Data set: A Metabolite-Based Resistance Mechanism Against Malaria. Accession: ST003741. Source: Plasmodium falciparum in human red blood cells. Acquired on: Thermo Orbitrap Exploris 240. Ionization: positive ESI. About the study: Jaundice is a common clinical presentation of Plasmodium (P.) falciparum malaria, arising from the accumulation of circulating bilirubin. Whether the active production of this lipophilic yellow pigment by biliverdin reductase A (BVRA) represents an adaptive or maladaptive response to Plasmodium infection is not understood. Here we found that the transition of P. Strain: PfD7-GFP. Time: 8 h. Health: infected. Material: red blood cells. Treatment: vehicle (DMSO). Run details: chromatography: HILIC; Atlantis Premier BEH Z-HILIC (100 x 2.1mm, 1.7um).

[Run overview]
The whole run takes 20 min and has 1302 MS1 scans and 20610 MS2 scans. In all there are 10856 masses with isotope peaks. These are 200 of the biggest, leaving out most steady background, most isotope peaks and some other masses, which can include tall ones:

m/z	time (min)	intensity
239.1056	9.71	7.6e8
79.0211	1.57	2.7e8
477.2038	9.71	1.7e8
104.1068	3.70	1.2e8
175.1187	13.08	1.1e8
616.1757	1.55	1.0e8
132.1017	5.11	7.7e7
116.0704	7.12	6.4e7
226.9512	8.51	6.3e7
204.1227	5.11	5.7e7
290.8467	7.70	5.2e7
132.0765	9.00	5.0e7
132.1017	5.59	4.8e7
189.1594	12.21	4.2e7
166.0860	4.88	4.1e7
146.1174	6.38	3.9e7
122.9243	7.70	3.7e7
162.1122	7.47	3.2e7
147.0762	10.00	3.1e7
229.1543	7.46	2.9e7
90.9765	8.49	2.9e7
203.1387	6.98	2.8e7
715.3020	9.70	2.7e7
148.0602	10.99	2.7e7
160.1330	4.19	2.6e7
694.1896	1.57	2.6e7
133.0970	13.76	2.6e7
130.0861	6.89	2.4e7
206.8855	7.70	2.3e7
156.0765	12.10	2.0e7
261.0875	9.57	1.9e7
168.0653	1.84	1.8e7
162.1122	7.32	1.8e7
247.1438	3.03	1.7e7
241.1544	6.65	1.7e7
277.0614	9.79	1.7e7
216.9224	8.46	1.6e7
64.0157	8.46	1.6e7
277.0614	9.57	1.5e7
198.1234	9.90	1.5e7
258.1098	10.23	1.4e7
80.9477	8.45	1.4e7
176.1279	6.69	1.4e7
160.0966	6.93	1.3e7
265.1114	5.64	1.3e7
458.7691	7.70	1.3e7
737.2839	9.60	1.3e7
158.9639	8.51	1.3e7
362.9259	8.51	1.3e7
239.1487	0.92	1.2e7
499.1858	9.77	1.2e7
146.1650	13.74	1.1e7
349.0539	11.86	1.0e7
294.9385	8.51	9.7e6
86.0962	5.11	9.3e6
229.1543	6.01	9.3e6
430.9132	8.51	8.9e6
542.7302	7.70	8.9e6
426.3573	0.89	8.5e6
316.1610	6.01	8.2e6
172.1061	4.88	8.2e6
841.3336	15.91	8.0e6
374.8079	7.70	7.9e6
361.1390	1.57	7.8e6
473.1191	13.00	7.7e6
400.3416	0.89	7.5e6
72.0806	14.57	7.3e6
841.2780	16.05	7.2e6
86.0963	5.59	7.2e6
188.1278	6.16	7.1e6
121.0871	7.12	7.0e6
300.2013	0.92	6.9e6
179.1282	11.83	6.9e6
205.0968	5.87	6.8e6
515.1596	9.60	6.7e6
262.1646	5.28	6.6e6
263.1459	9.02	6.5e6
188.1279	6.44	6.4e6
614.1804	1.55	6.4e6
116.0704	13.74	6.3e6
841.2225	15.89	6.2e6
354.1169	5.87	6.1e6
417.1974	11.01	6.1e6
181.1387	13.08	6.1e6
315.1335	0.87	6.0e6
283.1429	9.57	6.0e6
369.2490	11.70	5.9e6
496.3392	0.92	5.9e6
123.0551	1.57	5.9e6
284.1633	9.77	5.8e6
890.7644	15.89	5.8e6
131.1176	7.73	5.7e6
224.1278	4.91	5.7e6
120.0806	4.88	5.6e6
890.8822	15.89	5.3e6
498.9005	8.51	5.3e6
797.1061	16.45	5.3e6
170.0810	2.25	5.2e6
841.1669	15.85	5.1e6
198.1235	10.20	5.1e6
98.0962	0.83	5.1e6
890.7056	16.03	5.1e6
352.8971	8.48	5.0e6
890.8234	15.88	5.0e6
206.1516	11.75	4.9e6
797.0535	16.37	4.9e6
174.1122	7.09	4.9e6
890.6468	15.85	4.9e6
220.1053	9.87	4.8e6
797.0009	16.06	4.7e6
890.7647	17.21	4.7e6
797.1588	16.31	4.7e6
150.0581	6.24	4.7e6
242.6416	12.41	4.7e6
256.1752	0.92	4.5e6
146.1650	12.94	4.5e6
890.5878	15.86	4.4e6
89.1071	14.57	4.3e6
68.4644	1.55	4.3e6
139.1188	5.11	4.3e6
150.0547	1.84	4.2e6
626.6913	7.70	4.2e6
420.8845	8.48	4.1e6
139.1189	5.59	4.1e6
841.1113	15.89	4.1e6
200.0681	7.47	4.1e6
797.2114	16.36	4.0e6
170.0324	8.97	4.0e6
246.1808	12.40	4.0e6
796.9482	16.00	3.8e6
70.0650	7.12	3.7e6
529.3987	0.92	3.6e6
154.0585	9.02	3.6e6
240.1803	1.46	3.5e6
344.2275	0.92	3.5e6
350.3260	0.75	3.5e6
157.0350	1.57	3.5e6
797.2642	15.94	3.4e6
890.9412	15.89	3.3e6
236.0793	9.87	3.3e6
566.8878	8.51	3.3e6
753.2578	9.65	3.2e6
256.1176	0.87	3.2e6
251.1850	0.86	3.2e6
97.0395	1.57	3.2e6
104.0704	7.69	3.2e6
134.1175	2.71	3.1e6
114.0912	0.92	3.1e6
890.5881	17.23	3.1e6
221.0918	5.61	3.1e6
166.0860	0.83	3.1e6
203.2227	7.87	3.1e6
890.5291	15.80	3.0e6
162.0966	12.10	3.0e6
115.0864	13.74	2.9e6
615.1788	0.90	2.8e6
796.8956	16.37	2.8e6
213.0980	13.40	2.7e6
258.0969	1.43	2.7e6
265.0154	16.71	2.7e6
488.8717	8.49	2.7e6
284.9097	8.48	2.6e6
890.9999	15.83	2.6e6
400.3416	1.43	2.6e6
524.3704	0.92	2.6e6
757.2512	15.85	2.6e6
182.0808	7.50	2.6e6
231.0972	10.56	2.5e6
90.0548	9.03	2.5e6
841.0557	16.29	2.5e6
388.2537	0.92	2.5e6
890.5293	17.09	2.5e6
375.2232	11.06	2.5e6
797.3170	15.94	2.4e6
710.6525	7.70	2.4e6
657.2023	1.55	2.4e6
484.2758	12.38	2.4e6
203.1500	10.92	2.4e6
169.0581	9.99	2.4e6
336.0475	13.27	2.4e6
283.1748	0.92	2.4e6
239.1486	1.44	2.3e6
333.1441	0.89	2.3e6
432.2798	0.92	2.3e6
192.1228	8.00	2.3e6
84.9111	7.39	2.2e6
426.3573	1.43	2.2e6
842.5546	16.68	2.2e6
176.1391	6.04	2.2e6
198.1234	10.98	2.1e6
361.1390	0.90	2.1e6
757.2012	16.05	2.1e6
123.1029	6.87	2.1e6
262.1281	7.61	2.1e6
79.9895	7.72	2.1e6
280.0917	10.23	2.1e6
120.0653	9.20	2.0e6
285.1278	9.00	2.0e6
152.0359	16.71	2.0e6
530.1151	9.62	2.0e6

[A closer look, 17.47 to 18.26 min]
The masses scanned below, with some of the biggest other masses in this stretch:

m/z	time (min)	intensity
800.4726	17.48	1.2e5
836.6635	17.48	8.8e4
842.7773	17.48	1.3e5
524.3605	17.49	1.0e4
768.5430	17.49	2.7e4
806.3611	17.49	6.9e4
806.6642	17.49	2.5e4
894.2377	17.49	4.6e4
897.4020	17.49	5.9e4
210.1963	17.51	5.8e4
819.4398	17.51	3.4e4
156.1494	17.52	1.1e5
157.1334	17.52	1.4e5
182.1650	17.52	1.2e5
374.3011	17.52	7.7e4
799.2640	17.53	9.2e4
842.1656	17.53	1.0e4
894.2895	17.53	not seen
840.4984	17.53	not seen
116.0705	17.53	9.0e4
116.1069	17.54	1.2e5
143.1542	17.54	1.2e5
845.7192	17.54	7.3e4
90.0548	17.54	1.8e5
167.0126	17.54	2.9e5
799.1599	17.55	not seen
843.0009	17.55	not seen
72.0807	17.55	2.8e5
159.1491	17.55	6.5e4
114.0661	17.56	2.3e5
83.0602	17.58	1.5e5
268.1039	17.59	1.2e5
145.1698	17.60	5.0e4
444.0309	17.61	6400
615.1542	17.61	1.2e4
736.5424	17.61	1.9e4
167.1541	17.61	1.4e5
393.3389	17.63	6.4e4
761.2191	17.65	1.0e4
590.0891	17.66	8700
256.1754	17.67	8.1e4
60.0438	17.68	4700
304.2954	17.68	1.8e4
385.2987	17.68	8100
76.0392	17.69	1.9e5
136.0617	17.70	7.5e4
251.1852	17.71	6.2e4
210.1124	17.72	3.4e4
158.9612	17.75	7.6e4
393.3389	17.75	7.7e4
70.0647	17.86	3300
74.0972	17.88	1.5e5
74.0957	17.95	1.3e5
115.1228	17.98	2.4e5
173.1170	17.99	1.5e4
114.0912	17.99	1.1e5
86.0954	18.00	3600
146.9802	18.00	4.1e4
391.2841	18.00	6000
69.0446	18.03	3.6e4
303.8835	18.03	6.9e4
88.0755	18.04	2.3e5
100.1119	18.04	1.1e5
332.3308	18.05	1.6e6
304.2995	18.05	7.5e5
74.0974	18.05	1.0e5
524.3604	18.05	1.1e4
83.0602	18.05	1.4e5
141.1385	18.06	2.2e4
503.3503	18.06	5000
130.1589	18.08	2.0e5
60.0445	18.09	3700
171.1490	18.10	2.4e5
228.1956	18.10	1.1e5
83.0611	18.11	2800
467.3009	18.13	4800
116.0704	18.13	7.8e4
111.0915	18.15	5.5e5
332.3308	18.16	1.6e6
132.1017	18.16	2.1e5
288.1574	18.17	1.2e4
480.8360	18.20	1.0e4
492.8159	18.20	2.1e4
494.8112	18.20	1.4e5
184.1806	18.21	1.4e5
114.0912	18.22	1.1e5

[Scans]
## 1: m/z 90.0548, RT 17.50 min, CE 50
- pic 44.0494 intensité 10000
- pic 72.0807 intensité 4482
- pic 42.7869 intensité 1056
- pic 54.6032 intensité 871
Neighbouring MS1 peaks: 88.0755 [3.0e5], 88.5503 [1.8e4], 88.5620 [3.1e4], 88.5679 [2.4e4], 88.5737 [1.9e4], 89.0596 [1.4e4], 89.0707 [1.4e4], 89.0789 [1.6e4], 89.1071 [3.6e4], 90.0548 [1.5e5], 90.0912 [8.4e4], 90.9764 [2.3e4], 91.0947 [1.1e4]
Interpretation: [M+H]+ of C3H7NO2; best candidate, uncertain: Alanine, CC(N)C(=O)O. Confidence 0.51. Likely class: Carboxylic acids and derivatives.
Peaks:
- 44.0494 = C2H6N+ (loss of CH2O2)
Ranked candidates for C3H7NO2 [M+H]+:
- Alanine, CC(N)C(=O)O (0.51)
- Sarcosine, CNCC(=O)O (0.13)
- none of these (0.36)

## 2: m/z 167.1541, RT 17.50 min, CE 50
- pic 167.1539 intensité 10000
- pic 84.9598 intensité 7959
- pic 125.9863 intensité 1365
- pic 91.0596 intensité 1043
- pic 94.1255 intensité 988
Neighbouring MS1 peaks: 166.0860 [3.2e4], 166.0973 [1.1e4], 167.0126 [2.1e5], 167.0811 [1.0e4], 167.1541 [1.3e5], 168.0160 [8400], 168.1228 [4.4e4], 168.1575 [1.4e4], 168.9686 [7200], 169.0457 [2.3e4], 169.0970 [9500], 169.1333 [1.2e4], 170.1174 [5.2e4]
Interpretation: Best ion formula, uncertain: C10H19N2+. Some main peaks are unassigned, so the spectrum may be mixed. The spectrum may be mixed.

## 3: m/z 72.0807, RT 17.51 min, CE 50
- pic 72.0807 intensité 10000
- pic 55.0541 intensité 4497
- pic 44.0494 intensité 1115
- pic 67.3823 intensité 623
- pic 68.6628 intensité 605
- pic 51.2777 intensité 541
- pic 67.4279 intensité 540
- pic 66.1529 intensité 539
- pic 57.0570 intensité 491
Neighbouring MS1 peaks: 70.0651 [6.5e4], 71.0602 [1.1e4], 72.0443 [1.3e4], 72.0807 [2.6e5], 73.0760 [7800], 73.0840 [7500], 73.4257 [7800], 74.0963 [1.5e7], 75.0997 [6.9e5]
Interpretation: C4H10N+; most likely C4H9N as [M+H]+. No structure assigned. Confidence 0.91.
Peaks:
- 72.0807 = precursor
- 55.0541 = C4H7+ (loss of NH3)
- 44.0494 = C2H6N+ (loss of C2H4)
Ranked candidates:
- Pyrrolidine, C1CCNC1 as [M+H]+ (0.12)
- 1-amino-2-methylpropan-2-ol, CC(C)(O)CN as [M+H-H2O]+ (0.05)
- none of these (0.83)

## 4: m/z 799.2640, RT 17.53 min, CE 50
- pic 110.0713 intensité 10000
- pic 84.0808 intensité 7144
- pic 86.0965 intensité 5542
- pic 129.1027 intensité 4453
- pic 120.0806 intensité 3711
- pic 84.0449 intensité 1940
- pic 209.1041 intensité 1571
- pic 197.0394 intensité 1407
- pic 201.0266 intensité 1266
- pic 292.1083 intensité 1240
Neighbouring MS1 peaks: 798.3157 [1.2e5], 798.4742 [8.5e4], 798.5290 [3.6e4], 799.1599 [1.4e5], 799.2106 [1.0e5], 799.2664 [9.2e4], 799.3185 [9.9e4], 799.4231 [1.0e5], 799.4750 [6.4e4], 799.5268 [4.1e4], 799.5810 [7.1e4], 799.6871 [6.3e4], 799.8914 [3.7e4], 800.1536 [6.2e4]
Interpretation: Low-mass fragments fit 120.0806 C8H10N+, 110.0713 C5H8N3+, 86.0965 C5H12N+, 84.0808 C5H10N+. The spectrum may be mixed.

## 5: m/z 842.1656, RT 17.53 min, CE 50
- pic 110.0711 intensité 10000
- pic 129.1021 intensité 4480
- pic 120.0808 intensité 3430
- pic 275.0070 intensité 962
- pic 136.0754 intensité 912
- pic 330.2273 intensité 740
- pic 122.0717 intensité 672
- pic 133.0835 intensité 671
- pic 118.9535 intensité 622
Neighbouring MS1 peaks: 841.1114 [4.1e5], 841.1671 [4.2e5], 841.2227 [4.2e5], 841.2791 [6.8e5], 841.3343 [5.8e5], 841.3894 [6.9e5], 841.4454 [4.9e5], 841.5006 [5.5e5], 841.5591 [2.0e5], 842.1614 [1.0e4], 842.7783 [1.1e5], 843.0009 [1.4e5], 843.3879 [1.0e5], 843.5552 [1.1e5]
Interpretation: Low-mass fragments fit 136.0754 C8H10NO+, 129.1021 C6H13N2O+, 120.0808 C8H10N+, 110.0711 C5H8N3+. The spectrum may be mixed.

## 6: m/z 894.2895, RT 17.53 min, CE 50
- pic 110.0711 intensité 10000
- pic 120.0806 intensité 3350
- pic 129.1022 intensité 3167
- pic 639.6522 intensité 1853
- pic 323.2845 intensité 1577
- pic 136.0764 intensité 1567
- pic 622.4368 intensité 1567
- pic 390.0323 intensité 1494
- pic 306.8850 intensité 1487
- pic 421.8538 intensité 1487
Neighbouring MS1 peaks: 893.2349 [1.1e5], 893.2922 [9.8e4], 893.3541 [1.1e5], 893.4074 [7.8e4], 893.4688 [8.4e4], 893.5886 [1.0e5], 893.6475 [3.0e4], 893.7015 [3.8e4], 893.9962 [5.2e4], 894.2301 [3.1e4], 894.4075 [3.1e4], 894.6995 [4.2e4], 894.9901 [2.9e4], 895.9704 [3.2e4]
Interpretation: Low-mass fragments fit 129.1022 C6H13N2O+, 120.0806 C8H10N+, 110.0711 C5H8N3+.

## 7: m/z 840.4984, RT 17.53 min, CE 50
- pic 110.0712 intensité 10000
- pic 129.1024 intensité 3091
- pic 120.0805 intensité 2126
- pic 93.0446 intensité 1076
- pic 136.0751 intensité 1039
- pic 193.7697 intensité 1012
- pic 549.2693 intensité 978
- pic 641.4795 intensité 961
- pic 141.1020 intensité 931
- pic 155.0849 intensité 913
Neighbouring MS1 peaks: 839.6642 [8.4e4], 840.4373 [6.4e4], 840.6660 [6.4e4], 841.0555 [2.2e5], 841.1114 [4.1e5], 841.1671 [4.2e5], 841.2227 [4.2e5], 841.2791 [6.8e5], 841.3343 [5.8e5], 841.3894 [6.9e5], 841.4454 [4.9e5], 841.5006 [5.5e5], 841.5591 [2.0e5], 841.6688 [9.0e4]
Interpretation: Low-mass fragments fit 141.1020 C7H13N2O+, 129.1024 C6H13N2O+, 120.0805 C8H10N+, 110.0712 C5H8N3+, 93.0446 C5H5N2+.

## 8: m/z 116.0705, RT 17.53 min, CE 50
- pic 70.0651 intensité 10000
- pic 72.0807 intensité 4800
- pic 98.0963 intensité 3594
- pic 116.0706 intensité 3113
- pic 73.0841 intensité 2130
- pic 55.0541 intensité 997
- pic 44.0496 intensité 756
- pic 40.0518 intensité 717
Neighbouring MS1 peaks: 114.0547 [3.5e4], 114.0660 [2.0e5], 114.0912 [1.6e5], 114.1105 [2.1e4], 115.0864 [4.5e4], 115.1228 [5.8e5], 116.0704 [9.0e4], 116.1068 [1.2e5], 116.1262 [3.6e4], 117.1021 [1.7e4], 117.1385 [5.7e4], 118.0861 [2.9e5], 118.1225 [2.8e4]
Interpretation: C5H10NO2+; most likely C5H9NO2 as [M+H]+. No structure assigned. Confidence 0.80. Likely class: Carboxylic acids and derivatives. This scan alone may not settle the call. The spectrum may be mixed.
Peaks:
- 116.0706 = precursor
- 72.0807 = C4H10N+ (loss of CO2)
- 70.0651 = C4H8N+ (loss of CH2O2)
- 55.0541 = C4H7+ (loss of CH3NO2)
- 44.0496 = C2H6N+ (loss of C3H4O2)
Ranked candidates for C5H9NO2 [M+H]+:
- Proline, O=C(O)C1CCCN1 (0.39)
- none of these (0.61)

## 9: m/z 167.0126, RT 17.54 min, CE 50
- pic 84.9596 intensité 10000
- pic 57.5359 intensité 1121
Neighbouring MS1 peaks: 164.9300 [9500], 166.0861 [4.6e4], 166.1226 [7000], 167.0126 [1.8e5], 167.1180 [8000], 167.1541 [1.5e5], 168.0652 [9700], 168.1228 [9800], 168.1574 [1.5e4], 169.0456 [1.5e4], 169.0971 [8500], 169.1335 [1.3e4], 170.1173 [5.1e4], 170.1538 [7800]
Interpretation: Reads as inorganic or metal-containing ion. This scan alone may not settle the call. Confidence 0.78.

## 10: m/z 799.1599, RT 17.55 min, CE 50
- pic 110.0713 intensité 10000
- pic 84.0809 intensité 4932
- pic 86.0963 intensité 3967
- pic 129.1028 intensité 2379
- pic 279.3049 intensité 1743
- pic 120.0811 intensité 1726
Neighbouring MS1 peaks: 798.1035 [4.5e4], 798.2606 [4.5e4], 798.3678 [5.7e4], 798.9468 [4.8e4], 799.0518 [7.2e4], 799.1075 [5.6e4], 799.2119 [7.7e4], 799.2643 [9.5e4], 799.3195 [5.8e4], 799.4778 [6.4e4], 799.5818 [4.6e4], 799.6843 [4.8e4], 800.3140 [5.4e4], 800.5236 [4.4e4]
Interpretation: Low-mass fragments fit 120.0811 C8H10N+, 110.0713 C5H8N3+, 86.0963 C5H12N+, 84.0809 C5H10N+.

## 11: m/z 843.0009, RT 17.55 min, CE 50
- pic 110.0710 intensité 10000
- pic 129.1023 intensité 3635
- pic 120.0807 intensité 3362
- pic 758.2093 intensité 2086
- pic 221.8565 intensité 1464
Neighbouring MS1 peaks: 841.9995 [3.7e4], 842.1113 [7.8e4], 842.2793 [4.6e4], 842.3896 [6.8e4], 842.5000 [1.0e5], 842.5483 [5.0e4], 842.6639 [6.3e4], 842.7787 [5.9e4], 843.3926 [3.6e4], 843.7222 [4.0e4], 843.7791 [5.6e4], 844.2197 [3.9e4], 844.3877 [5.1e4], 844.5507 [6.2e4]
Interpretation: Low-mass fragments fit 129.1023 C6H13N2O+, 120.0807 C8H10N+, 110.0710 C5H8N3+.

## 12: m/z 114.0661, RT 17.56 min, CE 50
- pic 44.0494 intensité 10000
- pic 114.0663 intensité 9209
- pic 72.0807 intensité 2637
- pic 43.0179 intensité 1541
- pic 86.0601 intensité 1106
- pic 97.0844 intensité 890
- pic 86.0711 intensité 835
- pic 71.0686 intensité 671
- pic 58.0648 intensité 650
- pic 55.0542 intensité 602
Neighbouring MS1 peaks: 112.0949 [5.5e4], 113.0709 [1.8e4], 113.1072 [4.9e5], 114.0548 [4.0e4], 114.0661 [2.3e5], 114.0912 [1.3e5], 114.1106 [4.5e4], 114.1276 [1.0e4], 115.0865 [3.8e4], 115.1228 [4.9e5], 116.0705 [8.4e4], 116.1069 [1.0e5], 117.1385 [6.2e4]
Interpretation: [M+H]+ of C4H7N3O, probably Creatinine, CN1CC(=O)NC1=N. Confidence 0.86.
Peaks:
- 114.0663 = precursor
- 86.0711 = C3H8N3+ (loss of CO)
- 58.0648 = C3H8N+ (loss of CN2O)
- 44.0494 = C2H6N+ (loss of C2H2N2O)
- 43.0179 = C2H3O+ (loss of C2H5N3)
Ranked candidates for C4H7N3O [M+H]+:
- Creatinine, CN1CC(=O)NC1=N (0.86)
- none of these (0.14)

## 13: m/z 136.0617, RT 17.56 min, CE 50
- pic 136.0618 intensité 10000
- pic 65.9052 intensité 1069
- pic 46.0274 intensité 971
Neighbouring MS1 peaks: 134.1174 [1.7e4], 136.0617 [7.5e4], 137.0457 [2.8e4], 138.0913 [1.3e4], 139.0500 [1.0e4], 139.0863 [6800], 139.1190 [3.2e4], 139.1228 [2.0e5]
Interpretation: Ion formula C5H6N5+; adduct and structure open. This scan alone may not settle the call.

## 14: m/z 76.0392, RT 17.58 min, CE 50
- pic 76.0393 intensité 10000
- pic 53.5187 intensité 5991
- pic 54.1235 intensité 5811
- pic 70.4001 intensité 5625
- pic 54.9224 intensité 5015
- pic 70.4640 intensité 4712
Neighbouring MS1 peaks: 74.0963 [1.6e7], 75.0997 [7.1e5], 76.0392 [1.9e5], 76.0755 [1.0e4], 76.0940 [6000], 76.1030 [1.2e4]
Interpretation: Best ion formula, uncertain: C2H6NO2+. This scan alone may not settle the call. Some main peaks are unassigned, so the spectrum may be mixed.

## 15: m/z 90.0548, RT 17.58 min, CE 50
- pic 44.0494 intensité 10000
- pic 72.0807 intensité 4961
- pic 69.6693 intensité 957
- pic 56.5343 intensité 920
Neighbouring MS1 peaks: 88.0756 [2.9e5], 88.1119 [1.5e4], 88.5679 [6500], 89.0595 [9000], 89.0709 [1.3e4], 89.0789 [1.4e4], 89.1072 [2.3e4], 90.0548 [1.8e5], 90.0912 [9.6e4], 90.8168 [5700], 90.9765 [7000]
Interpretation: [M+H]+ of C3H7NO2; best candidate, uncertain: Alanine, CC(N)C(=O)O. Confidence 0.50. Likely class: Carboxylic acids and derivatives.
Peaks:
- 44.0494 = C2H6N+ (loss of CH2O2)
Ranked candidates for C3H7NO2 [M+H]+:
- Alanine, CC(N)C(=O)O (0.50)
- Sarcosine, CNCC(=O)O (0.13)
- none of these (0.37)

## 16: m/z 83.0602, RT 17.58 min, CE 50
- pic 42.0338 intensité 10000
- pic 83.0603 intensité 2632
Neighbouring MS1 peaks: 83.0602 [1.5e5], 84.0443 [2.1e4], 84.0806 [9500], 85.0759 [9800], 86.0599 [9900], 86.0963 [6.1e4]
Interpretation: Ion formula C4H7N2+; adduct and structure open. This scan alone may not settle the call. Confidence 0.98.
Peaks:
- 83.0603 = precursor
- 42.0338 = C2H4N+ (loss of C2H3N)

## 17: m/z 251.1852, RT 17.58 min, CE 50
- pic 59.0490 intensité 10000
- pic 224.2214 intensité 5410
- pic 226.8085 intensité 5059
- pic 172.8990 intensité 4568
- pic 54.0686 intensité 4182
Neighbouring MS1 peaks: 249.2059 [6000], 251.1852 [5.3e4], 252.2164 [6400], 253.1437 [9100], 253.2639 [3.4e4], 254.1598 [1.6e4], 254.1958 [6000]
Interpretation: Ion formula C12H27O5+; adduct and structure open. This scan alone may not settle the call. Some main peaks are unassigned, so the spectrum may be mixed.

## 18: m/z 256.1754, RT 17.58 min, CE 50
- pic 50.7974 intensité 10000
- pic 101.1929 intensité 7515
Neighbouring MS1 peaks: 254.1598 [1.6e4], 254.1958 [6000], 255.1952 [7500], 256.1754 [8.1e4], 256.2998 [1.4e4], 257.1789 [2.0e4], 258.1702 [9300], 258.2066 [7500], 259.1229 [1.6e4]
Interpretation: Best ion formula, uncertain: C10H26NO6+. This ion alone may not settle the call. Some main peaks are unassigned, so the spectrum may be mixed.

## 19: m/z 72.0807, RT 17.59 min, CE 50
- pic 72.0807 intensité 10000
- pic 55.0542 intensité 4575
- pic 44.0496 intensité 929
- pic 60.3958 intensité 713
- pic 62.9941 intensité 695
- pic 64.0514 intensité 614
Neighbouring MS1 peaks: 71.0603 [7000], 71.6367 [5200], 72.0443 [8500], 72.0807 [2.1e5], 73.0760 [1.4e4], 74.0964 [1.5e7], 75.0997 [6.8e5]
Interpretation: C4H10N+; most likely C4H9N as [M+H]+. No structure assigned. Confidence 0.84.
Peaks:
- 72.0807 = precursor
- 55.0542 = C4H7+ (loss of NH3)
- 44.0496 = C2H6N+ (loss of C2H4)
Ranked candidates for C4H9N [M+H]+:
- Pyrrolidine, C1CCNC1 (0.18)
- none of these (0.82)

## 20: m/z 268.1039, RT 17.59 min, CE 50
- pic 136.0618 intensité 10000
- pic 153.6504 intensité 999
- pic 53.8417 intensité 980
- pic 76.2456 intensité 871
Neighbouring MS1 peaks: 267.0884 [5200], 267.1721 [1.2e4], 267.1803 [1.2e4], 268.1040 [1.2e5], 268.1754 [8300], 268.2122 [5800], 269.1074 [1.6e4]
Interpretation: Best ion formula, uncertain: C10H14N5O4+. This scan alone may not settle the call. Confidence 0.90.
Peaks:
- 136.0618 = C5H6N5+ (loss of C5H8O4)
Ranked candidates for C10H13N5O4 [M+H]+:
- 2-(hydroxymethyl)-5-(2-imino-1H-purin-9-yl)oxolane-3,4-diol, N=c1nc2c(c[nH]1)ncn2C1OC(CO)C(O)C1O (0.12)
- Adenosine, Nc1ncnc2c1ncn2C1OC(CO)C(O)C1O (0.04)
- 2-(6-aminopurin-9-yl)oxane-3,4,5-triol, Nc1ncnc2c1ncn2C1OCC(O)C(O)C1O (0.03)
- none of these (0.81)

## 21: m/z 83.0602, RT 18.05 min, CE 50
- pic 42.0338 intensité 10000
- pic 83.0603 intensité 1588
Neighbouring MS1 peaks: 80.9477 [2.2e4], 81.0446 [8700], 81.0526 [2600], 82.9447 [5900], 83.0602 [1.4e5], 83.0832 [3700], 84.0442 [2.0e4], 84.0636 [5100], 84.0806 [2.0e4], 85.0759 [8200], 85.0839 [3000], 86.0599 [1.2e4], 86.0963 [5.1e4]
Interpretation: Ion formula C4H7N2+; adduct and structure open. Confidence 0.99.
Peaks:
- 83.0603 = precursor
- 42.0338 = C2H4N+ (loss of C2H3N)

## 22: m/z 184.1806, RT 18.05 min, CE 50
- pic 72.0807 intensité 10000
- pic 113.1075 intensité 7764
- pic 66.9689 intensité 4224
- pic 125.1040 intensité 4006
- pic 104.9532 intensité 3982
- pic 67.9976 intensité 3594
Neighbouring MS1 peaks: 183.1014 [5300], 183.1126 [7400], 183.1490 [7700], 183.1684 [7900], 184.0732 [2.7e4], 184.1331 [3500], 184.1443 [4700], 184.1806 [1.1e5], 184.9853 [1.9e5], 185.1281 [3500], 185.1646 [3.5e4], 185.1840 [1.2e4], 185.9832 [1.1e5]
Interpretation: Ion formula C10H22N3+; adduct and structure open. Confidence 0.91.
Peaks:
- 113.1075 = C6H13N2+ (loss of C4H9N)
- 72.0807 = C4H10N+ (loss of C6H12N2)

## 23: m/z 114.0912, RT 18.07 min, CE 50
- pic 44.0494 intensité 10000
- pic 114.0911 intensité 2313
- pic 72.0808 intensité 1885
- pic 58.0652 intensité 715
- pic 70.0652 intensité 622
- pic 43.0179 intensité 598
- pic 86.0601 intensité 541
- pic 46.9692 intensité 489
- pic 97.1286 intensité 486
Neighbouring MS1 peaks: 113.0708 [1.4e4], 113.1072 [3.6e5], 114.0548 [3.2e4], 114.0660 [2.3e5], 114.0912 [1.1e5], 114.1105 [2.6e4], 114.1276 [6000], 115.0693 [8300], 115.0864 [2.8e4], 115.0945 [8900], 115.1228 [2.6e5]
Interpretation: Ion formula C6H12NO+; adduct and structure open. Confidence 0.97.
Peaks:
- 114.0911 = precursor
- 86.0601 = C4H8NO+ (loss of C2H4)
- 72.0808 = C4H10N+ (loss of C2H2O)
- 70.0652 = C4H8N+ (loss of C2H4O)
- 58.0652 = C3H8N+ (loss of C3H4O)
- 44.0494 = C2H6N+ (loss of C4H6O)
- 43.0179 = C2H3O+ (loss of C4H9N)

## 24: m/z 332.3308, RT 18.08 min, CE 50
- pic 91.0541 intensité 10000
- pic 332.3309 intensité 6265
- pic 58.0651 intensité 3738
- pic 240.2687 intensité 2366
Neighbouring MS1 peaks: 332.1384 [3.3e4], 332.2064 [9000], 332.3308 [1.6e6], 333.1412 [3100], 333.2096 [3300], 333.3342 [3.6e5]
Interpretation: Benzyl-dimethyl-tetradecylammonium, CCCCCCCCCCCCCC[N+](C)(C)Cc1ccccc1 or a close isomer (C23H42N, [M]+). Confidence 0.97. Likely class: Benzene and substituted derivatives.
Peaks:
- 332.3309 = precursor
- 240.2687 = C16H34N+ (loss of C7H8)
- 91.0541 = C7H7+
- 58.0651 = C3H8N+

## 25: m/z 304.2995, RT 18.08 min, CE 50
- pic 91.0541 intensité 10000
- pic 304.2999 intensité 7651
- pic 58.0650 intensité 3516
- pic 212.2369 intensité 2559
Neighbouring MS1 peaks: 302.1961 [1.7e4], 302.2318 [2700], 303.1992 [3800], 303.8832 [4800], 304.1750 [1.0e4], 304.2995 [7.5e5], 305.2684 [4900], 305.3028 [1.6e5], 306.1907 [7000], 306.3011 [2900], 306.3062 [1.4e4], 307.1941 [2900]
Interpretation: Ion formula C21H38N+; adduct and structure open. Confidence 1.00. Likely class: Benzene and substituted derivatives.
Peaks:
- 304.2999 = precursor
- 212.2369 = C14H30N+ (loss of C7H8)
- 91.0541 = C7H7+
- 58.0650 = C3H8N+

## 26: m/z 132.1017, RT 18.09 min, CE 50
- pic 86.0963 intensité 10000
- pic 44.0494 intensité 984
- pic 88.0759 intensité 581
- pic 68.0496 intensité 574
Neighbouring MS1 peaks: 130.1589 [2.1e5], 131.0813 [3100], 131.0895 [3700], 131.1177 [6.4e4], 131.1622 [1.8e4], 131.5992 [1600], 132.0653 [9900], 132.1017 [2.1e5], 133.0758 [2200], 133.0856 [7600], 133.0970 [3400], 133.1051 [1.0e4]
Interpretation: C6H14NO2+; most likely C6H13NO2 as [M+H]+. No structure assigned. Confidence 0.94. Likely class: Carboxylic acids and derivatives.
Peaks:
- 88.0759 = C4H10NO+ (loss of C2H4O)
- 86.0963 = C5H12N+ (loss of CH2O2)
- 68.0496 = C4H6N+
- 44.0494 = C2H6N+ (loss of C4H8O2)
Ranked candidates for C6H13NO2 [M+H]+:
- Leucine, CC(C)CC(N)C(=O)O (0.11)
- none of these (0.89)

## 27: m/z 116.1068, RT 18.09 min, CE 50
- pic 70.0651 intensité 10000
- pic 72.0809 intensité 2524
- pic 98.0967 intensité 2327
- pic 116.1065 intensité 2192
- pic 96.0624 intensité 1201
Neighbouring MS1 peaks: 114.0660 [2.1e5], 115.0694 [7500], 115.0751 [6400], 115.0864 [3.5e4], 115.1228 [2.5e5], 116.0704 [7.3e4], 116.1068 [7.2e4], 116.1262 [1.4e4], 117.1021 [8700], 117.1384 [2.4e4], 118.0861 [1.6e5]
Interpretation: Ion formula C6H14NO+; adduct and structure open. Confidence 1.00.
Peaks:
- 116.1065 = precursor
- 98.0967 = C6H12N+ (loss of H2O)
- 72.0809 = C4H10N+ (loss of C2H4O)
- 70.0651 = C4H8N+ (loss of C2H6O)

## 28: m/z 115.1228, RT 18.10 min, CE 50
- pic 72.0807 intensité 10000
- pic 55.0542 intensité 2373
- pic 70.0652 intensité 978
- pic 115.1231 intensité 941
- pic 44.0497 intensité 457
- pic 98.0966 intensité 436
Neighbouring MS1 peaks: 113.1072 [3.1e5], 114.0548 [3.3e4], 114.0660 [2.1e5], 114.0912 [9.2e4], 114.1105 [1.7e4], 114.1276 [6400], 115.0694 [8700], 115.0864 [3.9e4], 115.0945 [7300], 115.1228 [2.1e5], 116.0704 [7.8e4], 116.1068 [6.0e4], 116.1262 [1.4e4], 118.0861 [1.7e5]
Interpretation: C6H15N2+; most likely C6H14N2 as [M+H]+. No structure assigned. Confidence 0.74.
Peaks:
- 115.1231 = precursor
- 98.0966 = C6H12N+ (loss of NH3)
- 72.0807 = C4H10N+ (loss of C2H5N)
- 70.0652 = C4H8N+ (loss of C2H7N)
- 55.0542 = C4H7+ (loss of C2H8N2)
- 44.0497 = C2H6N+ (loss of C4H9N)
Ranked candidates for C6H14N2 [M+H]+:
- 2,4,5-trimethylimidazolidine, CC1NC(C)C(C)N1 (0.05)
- 2-methyl-1,3-diazepane, CC1NCCCCN1 (0.04)
- N'-ethenylbutane-1,4-diamine, C=CNCCCCN (0.04)
- 2-(aziridin-1-yl)-2-methylpropan-1-amine, CC(C)(CN)N1CC1 (0.03)
- none of these (0.84)

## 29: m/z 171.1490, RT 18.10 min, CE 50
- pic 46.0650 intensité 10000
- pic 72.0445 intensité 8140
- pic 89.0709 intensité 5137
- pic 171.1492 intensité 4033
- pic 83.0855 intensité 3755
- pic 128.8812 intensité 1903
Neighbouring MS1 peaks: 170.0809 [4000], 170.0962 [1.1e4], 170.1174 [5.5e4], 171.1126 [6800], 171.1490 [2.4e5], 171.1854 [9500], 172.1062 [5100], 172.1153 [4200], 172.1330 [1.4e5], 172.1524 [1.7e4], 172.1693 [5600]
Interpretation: Best structure, with high confidence: 3-Cyclohexyl-1,1-dimethylurea, CN(C)C(=O)NC1CCCCC1 (C9H18N2O, [M+H]+). Confidence 0.91. Likely class: Organic carbonic acids and derivatives.
Peaks:
- 171.1492 = precursor
- 89.0709 = C3H9N2O+ (loss of C6H10)
- 83.0855 = C6H11+ (loss of C3H8N2O)
- 72.0445 = C3H6NO+ (loss of C6H13N)
- 46.0650 = C2H8N+ (loss of C7H11NO)
Ranked candidates for C9H18N2O [M+H]+:
- 3-Cyclohexyl-1,1-dimethylurea, CN(C)C(=O)NC1CCCCC1 (0.91)
- none of these (0.09)

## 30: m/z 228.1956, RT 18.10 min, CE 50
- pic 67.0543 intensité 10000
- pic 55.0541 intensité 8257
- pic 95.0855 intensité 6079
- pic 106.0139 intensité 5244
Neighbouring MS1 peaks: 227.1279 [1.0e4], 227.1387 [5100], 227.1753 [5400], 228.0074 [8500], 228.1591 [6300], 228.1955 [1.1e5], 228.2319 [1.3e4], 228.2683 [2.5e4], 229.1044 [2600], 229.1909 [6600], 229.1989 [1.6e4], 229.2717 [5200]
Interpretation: Ion formula C13H26NO2+; adduct and structure open. Confidence 0.99.
Peaks:
- 95.0855 = C7H11+ (loss of C6H15NO2)
- 67.0543 = C5H7+ (loss of C8H19NO2)
- 55.0541 = C4H7+ (loss of C9H19NO2)

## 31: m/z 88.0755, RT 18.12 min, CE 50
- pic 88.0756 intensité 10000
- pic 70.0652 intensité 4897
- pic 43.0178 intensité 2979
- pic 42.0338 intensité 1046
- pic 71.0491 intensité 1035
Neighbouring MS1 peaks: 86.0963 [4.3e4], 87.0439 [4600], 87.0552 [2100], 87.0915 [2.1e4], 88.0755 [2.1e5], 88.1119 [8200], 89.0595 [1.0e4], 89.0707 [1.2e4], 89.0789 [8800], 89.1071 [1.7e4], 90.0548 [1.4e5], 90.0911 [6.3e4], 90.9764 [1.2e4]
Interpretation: C4H10NO+; most likely C4H9NO as [M+H]+. No structure assigned. Confidence 0.95.
Peaks:
- 88.0756 = precursor
- 71.0491 = C4H7O+ (loss of NH3)
- 70.0652 = C4H8N+ (loss of H2O)
- 43.0178 = C2H3O+ (loss of C2H7N)
- 42.0338 = C2H4N+ (loss of C2H6O)
Ranked candidates for C4H9NO [M+H]+:
- 3-aminobutan-2-one, CC(=O)C(C)N (0.12)
- 4-iminobutan-2-ol, CC(O)CC=N (0.03)
- none of these (0.85)

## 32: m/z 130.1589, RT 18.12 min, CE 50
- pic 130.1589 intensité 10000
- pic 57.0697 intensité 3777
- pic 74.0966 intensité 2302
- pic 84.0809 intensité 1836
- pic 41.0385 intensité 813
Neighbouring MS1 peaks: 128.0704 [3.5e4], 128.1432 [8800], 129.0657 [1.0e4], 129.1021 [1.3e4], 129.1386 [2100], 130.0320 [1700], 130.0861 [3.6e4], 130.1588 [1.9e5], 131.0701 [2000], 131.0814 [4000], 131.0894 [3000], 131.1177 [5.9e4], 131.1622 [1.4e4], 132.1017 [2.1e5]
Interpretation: Ion formula C8H20N+; adduct and structure open. Confidence 1.00. Likely class: Organonitrogen compounds.
Peaks:
- 130.1589 = precursor
- 74.0966 = C4H12N+ (loss of C4H8)
- 57.0697 = C4H9+ (loss of C4H11N)
- 41.0385 = C3H5+

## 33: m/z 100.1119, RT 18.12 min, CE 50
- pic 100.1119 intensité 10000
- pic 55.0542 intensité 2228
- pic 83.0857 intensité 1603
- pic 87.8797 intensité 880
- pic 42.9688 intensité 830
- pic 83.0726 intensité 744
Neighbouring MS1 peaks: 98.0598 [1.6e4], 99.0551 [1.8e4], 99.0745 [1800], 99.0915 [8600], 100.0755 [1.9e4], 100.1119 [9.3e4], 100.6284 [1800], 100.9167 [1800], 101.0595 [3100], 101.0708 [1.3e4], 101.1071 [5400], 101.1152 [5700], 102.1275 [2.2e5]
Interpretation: Ion formula C6H14N+; adduct and structure open. Confidence 1.00. Likely class: Organonitrogen compounds.
Peaks:
- 100.1119 = precursor
- 83.0857 = C6H11+ (loss of NH3)
- 55.0542 = C4H7+ (loss of C2H7N)

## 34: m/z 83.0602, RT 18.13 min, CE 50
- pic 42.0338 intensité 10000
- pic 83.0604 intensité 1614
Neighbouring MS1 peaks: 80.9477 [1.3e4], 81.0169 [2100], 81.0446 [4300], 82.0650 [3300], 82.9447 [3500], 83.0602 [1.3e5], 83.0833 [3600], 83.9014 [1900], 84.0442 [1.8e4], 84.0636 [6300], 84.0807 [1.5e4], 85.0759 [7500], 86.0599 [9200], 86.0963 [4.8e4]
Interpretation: Ion formula C4H7N2+; adduct and structure open. Confidence 0.93.
Peaks:
- 83.0604 = precursor
- 42.0338 = C2H4N+ (loss of C2H3N)

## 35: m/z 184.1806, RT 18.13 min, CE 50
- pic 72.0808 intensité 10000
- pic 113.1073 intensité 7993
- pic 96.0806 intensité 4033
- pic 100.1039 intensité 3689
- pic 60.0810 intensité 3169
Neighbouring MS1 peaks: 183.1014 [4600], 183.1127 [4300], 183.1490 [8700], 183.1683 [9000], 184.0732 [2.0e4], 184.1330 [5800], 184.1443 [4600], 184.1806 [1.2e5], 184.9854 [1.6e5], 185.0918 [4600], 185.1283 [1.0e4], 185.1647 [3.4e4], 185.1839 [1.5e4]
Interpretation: Ion formula C10H22N3+; adduct and structure open. Confidence 0.97.
Peaks:
- 113.1073 = C6H13N2+ (loss of C4H9N)
- 96.0806 = C6H10N+ (loss of C4H12N2)
- 72.0808 = C4H10N+ (loss of C6H12N2)
- 60.0810 = C3H10N+ (loss of C7H12N2)
Ranked candidates for C10H21N3 [M+H]+:
- N'-(3,4,5,6-tetrahydro-2H-azepin-7-yl)butane-1,4-diamine, NCCCCNC1=NCCCCC1 (0.10)
- none of these (0.90)

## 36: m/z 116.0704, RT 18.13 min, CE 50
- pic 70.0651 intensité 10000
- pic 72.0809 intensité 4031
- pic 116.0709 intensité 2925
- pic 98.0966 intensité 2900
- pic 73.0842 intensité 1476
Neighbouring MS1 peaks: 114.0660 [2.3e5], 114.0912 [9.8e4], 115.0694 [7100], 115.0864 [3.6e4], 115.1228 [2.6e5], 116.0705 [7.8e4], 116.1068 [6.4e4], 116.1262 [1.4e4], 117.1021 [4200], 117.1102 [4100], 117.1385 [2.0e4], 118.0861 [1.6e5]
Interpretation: Best structure, with high confidence: Proline, O=C(O)C1CCCN1 (C5H9NO2, [M+H]+). Confidence 0.93. Likely class: Carboxylic acids and derivatives.
Peaks:
- 116.0709 = precursor
- 72.0809 = C4H10N+ (loss of CO2)
- 70.0651 = C4H8N+ pyrrolinium (proline/pyrrolidine immonium)
Ranked candidates for C5H9NO2 [M+H]+:
- Proline, O=C(O)C1CCCN1 (0.93)
- none of these (0.07)

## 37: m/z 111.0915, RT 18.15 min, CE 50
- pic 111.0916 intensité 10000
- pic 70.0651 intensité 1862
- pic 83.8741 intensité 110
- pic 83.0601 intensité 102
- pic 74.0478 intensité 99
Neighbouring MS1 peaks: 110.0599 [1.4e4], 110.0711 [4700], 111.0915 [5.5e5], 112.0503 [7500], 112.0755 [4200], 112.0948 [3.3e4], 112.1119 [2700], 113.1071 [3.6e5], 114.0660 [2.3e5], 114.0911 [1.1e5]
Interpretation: Ion formula C6H11N2+; adduct and structure open. Confidence 0.99.
Peaks:
- 111.0916 = precursor
- 83.0601 = C4H7N2+ (loss of C2H4)
- 70.0651 = C4H8N+ (loss of C2H3N)

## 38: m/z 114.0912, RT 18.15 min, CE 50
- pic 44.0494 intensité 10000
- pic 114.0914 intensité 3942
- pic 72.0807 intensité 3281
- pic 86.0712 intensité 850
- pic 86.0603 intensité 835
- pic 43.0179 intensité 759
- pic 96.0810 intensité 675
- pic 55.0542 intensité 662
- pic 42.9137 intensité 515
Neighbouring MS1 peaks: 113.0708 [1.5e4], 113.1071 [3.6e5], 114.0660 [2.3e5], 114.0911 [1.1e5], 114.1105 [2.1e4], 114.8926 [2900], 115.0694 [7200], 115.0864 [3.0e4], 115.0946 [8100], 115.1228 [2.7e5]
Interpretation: Ion formula C6H12NO+; adduct and structure open. Confidence 0.97.
Peaks:
- 114.0914 = precursor
- 96.0810 = C6H10N+ (loss of H2O)
- 86.0603 = C4H8NO+ (loss of C2H4)
- 72.0807 = C4H10N+ (loss of C2H2O)
- 55.0542 = C4H7+ (loss of C2H5NO)
- 44.0494 = C2H6N+ (loss of C4H6O)
- 43.0179 = C2H3O+ (loss of C4H9N)

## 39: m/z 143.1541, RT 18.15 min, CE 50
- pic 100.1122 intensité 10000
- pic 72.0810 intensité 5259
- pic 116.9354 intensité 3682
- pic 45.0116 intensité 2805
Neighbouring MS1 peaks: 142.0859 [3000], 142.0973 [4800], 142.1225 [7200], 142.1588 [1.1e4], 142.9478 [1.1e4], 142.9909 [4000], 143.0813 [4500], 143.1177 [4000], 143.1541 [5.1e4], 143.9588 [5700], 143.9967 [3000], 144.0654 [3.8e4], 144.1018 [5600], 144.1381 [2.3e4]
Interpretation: Ion formula C8H19N2+; adduct and structure open. Confidence 0.99.
Peaks:
- 100.1122 = C6H14N+ (loss of C2H5N)
- 72.0810 = C4H10N+ (loss of C4H9N)

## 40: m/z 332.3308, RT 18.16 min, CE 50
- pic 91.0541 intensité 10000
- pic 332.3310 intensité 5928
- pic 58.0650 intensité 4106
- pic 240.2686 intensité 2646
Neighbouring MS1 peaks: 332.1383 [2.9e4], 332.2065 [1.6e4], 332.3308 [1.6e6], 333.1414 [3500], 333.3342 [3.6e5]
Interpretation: Ion formula C23H42N+; adduct and structure open. Confidence 1.00. Likely class: Benzene and substituted derivatives.
Peaks:
- 332.3310 = precursor
- 240.2686 = C16H34N+ (loss of C7H8)
- 91.0541 = C7H7+
- 58.0650 = C3H8N+

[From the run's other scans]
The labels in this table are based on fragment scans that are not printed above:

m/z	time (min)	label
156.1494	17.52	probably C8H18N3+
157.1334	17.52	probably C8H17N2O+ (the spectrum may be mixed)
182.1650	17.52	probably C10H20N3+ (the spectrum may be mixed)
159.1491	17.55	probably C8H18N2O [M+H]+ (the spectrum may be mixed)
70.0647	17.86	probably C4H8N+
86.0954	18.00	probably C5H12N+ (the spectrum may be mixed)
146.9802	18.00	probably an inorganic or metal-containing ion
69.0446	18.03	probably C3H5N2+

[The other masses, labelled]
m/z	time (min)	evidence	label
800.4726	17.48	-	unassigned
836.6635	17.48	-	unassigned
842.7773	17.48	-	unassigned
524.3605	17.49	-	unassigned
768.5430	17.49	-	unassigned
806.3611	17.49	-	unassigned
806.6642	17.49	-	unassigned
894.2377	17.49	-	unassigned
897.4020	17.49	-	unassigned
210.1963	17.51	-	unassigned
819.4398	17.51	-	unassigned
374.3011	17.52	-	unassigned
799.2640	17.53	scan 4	unassigned
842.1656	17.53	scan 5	unassigned
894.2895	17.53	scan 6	unassigned
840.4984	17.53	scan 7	unassigned
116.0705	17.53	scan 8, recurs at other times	probably C5H9NO2 [M+H]+ (the spectrum may be mixed) (perhaps background, or a peak's tail)
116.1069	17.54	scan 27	C6H14NO+
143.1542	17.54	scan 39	C8H19N2+
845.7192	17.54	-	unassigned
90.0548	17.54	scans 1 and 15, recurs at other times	tentatively Alanine, C3H7NO2 [M+H]+ (perhaps background, or a peak's tail)
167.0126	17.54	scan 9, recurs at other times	probably an inorganic or metal-containing ion (perhaps background, or a peak's tail)
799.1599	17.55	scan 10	unassigned
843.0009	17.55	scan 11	unassigned
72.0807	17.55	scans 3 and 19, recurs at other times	probably C4H9N [M+H]+ (perhaps background, or a peak's tail)
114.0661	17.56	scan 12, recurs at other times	likely Creatinine, C4H7N3O [M+H]+ (perhaps background, or a peak's tail)
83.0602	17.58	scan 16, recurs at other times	probably C4H7N2+ (perhaps background, or a peak's tail)
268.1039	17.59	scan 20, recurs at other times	tentatively C10H14N5O4+ (perhaps background, or a peak's tail)
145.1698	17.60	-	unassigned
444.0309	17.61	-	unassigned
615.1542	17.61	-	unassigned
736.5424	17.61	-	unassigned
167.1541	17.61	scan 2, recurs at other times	tentatively C10H19N2+ (the spectrum may be mixed) (perhaps background, or a peak's tail)
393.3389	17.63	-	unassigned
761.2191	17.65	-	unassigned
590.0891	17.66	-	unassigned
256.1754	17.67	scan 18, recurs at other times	tentatively C10H26NO6+ (the spectrum may be mixed) (perhaps background, or a peak's tail)
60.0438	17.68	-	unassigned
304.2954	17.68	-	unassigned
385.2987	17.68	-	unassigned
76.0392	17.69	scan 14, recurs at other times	tentatively C2H6NO2+ (the spectrum may be mixed) (perhaps background, or a peak's tail)
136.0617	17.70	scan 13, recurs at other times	probably C5H6N5+ (perhaps background, or a peak's tail)
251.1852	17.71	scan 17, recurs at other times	probably C12H27O5+ (the spectrum may be mixed) (perhaps background, or a peak's tail)
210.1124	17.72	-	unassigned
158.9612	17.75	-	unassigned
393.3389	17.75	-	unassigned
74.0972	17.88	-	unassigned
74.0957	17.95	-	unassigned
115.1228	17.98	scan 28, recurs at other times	probably C6H14N2 [M+H]+ (perhaps background, or a peak's tail)
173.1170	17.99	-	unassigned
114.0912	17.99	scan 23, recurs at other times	C6H12NO+ (perhaps background, or a peak's tail)
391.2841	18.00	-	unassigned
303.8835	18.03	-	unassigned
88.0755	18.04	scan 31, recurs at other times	probably C4H9NO [M+H]+ (perhaps background, or a peak's tail)
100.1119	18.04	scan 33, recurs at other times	C6H14N+ (perhaps background, or a peak's tail)
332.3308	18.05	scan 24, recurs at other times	Benzyl-dimethyl-tetradecylammonium or an isomer, C23H42N [M]+, usually a lab contaminant (perhaps background, or a peak's tail)
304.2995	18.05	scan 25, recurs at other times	C21H38N+ (perhaps background, or a peak's tail)
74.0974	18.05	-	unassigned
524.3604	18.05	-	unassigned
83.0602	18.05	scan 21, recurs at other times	C4H7N2+ (perhaps background, or a peak's tail)
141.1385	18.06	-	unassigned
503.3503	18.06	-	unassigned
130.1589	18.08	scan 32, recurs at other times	C8H20N+ (perhaps background, or a peak's tail)
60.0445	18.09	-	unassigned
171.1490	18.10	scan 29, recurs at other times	3-Cyclohexyl-1,1-dimethylurea, C9H18N2O [M+H]+ (perhaps background, or a peak's tail)
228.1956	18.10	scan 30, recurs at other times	C13H26NO2+ (perhaps background, or a peak's tail)
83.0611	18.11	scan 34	C4H7N2+
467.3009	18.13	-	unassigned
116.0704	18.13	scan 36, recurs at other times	Proline, C5H9NO2 [M+H]+ (perhaps background, or a peak's tail)
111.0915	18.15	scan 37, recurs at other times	C6H11N2+ (perhaps background, or a peak's tail)
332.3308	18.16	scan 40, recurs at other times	C23H42N+ (perhaps background, or a peak's tail)
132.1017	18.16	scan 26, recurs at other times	probably C6H13NO2 [M+H]+ (perhaps background, or a peak's tail)
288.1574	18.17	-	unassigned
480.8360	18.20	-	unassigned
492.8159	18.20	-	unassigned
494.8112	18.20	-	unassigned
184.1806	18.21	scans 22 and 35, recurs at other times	C10H22N3+ (perhaps background, or a peak's tail)
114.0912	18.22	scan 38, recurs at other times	C6H12NO+ (perhaps background, or a peak's tail)